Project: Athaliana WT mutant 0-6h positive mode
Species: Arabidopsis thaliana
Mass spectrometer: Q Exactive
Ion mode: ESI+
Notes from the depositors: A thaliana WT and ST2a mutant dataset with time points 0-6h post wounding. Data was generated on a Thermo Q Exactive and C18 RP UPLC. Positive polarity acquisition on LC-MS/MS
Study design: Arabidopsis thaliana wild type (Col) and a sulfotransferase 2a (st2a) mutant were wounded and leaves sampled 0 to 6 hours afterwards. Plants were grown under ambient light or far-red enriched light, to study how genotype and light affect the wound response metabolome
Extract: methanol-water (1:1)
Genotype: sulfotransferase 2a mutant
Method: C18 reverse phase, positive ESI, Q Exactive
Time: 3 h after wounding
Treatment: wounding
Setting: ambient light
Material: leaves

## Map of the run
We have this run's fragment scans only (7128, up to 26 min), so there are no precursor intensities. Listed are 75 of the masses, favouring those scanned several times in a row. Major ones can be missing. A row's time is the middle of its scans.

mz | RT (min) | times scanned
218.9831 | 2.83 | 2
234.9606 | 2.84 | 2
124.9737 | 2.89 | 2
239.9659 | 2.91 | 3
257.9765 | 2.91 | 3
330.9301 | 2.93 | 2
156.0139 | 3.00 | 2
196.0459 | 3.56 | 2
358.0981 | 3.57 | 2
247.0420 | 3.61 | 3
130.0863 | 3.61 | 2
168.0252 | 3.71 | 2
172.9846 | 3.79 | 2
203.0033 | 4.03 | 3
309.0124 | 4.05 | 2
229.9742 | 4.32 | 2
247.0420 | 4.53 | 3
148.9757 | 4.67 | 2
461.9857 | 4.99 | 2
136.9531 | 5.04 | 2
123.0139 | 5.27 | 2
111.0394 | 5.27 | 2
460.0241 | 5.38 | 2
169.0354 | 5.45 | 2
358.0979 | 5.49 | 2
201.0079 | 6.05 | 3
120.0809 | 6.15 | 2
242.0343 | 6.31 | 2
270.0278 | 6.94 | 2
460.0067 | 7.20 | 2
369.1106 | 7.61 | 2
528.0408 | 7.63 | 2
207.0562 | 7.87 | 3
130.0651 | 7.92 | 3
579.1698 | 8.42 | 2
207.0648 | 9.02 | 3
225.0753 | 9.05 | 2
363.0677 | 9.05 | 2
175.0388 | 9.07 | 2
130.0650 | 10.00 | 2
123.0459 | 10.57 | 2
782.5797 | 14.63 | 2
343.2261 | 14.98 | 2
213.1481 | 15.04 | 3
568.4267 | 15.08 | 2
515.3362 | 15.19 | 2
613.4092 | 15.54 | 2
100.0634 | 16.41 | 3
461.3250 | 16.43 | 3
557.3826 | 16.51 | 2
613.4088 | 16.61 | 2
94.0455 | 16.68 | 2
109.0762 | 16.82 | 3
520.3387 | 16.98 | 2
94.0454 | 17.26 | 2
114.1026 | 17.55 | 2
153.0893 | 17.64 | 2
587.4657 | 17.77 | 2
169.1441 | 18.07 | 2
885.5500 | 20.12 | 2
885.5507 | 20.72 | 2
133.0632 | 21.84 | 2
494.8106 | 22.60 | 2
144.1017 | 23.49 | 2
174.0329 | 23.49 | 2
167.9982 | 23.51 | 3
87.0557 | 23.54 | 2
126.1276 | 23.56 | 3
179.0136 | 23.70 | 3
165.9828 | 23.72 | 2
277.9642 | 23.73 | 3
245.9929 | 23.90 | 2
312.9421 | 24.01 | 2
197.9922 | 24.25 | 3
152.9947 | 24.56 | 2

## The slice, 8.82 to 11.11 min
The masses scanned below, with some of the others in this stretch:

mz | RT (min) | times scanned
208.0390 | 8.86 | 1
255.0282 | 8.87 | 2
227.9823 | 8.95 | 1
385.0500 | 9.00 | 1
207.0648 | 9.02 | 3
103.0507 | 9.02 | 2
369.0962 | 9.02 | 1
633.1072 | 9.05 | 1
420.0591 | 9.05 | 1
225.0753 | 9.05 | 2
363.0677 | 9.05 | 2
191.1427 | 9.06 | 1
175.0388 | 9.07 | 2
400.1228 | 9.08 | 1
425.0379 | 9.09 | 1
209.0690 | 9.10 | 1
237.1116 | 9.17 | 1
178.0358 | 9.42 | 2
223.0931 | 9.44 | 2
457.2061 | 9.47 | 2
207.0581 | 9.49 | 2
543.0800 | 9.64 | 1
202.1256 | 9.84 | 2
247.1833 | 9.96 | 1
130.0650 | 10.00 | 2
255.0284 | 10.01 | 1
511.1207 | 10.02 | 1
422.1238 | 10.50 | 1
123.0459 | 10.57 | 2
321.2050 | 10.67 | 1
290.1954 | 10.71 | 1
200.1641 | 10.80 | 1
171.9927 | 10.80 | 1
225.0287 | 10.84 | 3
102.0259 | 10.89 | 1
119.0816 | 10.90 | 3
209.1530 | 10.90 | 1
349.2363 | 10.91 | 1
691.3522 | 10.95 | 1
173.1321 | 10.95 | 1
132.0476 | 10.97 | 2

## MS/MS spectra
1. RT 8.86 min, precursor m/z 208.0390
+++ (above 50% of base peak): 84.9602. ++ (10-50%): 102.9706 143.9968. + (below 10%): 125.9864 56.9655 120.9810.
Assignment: Reads as inorganic or metal-containing ion.

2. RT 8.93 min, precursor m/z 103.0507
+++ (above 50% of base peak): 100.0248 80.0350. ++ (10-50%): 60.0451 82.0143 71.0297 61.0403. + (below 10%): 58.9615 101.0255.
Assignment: Mass differences fit C2H2O to 61.0403, HNCO to 60.0451. Fragments with one fitting formula: 60.0451 C2H6NO+.

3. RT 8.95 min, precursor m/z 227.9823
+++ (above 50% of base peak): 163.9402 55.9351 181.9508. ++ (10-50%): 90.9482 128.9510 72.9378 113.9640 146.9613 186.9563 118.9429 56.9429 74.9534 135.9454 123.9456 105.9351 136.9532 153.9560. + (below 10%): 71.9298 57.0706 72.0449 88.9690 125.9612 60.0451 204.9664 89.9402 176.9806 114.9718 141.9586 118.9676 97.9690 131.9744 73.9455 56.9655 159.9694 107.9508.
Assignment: Reads as inorganic or metal-containing ion.

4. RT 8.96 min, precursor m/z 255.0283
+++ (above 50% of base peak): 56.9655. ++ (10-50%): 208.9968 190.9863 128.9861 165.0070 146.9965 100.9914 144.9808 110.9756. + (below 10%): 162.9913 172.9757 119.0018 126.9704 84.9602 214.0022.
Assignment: Likely calcium adduct ion: CaC8H11N2O5+.

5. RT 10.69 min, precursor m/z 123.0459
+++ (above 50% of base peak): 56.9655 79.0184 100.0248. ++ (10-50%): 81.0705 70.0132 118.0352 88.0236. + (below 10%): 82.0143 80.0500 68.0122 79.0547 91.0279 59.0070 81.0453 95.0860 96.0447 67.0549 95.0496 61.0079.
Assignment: Fragments with one fitting formula: 79.0184 C5H3O+.

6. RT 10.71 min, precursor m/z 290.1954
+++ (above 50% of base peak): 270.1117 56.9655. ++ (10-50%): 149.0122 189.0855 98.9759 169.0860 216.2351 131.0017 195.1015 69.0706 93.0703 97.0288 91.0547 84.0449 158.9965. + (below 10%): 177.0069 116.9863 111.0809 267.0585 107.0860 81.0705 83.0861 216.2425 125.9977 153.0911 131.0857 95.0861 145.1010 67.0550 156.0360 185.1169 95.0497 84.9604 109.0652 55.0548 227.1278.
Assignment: Tentative composition C14H28NO5+. The call may need more than this one scan. Some main peaks are unassigned, so the spectrum may be mixed.

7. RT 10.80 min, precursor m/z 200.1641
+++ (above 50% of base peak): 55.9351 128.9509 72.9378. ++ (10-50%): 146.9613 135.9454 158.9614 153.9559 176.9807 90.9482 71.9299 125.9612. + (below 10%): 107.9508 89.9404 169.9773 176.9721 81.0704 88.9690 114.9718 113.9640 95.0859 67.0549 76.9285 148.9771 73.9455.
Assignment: Tentative composition C11H22NO2+. The call may need more than this one scan. Some main peaks are unassigned, so the spectrum may be mixed.

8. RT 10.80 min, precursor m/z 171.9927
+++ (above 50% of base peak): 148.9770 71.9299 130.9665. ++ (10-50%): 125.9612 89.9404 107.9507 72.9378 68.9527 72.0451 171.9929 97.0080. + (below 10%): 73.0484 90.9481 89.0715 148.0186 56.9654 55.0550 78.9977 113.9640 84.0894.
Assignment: Reads as inorganic or metal-containing ion.

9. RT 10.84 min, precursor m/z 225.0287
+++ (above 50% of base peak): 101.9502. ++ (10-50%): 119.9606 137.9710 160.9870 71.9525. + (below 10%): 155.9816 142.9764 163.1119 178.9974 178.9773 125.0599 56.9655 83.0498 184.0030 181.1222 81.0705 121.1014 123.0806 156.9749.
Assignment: Reads as inorganic or metal-containing ion.

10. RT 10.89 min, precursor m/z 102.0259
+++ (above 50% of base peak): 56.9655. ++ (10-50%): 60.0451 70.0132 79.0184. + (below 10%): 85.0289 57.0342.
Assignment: Not annotated.

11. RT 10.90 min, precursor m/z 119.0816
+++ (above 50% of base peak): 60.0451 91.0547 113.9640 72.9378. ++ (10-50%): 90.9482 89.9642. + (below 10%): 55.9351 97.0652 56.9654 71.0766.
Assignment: Tentative composition C4H11N2O2+. Some main peaks are unassigned, so the spectrum may be mixed.

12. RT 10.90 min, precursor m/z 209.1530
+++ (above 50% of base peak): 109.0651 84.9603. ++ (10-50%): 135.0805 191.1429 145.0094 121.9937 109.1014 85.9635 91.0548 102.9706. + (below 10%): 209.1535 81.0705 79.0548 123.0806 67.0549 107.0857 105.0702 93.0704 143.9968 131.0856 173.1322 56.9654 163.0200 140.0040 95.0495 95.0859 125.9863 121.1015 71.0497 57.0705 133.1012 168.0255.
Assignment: Likely formula C13H20O2 ([M+H]+, ion C13H21O2+).
Peak formulas, by exact mass: 67.0549 = C5H7+ | 79.0548 = C6H7+ | 81.0705 = C6H9+ | 91.0548 = C7H7+ | 93.0704 = C7H9+ | 95.0495 = C6H7O+ | 95.0859 = C7H11+ | 105.0702 = C8H9+ | 107.0857 = C8H11+ | 109.0651 = C7H9O+ | 109.1014 = C8H13+ | 123.0806 = C8H11O+ (C5H10O lost) | 131.0856 = C10H11+ | 135.0805 = C9H11O+ (C4H10O lost) | 173.1322 = C13H17+ (2 H2O lost) | 191.1429 = C13H19O+ (H2O lost) | 209.1535 = precursor

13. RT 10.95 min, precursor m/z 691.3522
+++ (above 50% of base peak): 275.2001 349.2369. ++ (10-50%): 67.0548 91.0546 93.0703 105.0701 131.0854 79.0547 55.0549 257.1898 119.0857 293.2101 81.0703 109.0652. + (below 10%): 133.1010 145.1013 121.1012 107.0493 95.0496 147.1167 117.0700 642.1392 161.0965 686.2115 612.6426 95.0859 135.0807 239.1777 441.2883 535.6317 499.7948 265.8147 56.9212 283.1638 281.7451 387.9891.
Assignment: Tentative composition C33H55O15+.

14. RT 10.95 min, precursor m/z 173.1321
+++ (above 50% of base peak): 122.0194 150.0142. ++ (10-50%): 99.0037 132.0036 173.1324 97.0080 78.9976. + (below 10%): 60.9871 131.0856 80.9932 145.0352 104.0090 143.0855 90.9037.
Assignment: Tentative composition C13H17+. Another ion of the same compound would help confirm this. Some main peaks are unassigned, so the spectrum may be mixed.

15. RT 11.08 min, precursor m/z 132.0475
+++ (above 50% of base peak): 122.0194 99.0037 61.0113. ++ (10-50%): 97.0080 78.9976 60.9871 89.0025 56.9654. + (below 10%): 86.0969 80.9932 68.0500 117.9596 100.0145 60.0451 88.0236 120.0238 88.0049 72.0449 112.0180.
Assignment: Fragments with one fitting formula: 68.0500 C4H6N+.

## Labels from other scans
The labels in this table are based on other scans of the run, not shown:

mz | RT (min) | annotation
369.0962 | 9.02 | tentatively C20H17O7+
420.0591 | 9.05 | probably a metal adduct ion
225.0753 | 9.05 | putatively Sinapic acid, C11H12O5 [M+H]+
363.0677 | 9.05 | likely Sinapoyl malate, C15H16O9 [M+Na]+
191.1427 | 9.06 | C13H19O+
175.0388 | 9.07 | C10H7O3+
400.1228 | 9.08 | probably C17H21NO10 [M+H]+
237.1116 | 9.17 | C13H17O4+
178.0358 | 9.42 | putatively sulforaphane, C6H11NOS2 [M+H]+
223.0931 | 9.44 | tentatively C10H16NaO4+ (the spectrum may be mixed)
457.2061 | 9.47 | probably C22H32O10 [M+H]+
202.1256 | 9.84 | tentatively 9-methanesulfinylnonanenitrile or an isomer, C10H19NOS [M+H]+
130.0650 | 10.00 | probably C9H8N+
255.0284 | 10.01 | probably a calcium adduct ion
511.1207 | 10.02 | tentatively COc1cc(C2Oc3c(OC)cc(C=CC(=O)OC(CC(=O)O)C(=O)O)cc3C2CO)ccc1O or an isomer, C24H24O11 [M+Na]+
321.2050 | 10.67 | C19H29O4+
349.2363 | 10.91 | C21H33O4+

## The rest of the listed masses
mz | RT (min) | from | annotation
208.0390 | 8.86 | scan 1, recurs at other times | probably an inorganic or metal-containing ion (perhaps background, or a peak's tail)
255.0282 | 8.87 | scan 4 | probably a calcium adduct ion
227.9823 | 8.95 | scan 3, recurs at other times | probably an inorganic or metal-containing ion (perhaps background, or a peak's tail)
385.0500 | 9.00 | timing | probably [M+2Na-H]+ of the molecule that gives 363.0677 (likely Sinapoyl malate)
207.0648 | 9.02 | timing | probably [M+H-H2O]+ of the molecule that gives 225.0753 (putatively Sinapic acid)
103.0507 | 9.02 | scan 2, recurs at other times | no label (perhaps background, or a peak's tail)
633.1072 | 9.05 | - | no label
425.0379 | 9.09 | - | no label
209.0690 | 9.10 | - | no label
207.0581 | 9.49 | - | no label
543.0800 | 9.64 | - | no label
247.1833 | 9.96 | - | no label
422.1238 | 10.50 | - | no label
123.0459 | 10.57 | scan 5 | no label
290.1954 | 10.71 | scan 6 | tentatively C14H28NO5+ (the spectrum may be mixed)
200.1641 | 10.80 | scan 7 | tentatively C11H22NO2+ (the spectrum may be mixed)
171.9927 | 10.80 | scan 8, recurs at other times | probably an inorganic or metal-containing ion (perhaps background, or a peak's tail)
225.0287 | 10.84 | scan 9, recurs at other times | probably an inorganic or metal-containing ion (perhaps background, or a peak's tail)
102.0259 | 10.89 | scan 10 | no label
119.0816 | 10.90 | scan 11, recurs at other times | tentatively C4H11N2O2+ (the spectrum may be mixed) (perhaps background, or a peak's tail)
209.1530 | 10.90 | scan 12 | probably C13H20O2 [M+H]+
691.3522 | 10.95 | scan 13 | tentatively C33H55O15+
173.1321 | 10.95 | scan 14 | tentatively C13H17+ (the spectrum may be mixed)
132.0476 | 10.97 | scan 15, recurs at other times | no label (perhaps background, or a peak's tail)

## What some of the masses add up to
- At 9.05 min, 2 masses probably come from one molecule, putatively Sinapic acid (C11H12O5): 225.0753 [M+H]+ and 207.0648 [M+H-H2O]+.
- At 9.05 min, 2 masses probably come from one molecule, likely Sinapoyl malate (C15H16O9): 363.0677 [M+Na]+ and 385.0500 [M+2Na-H]+.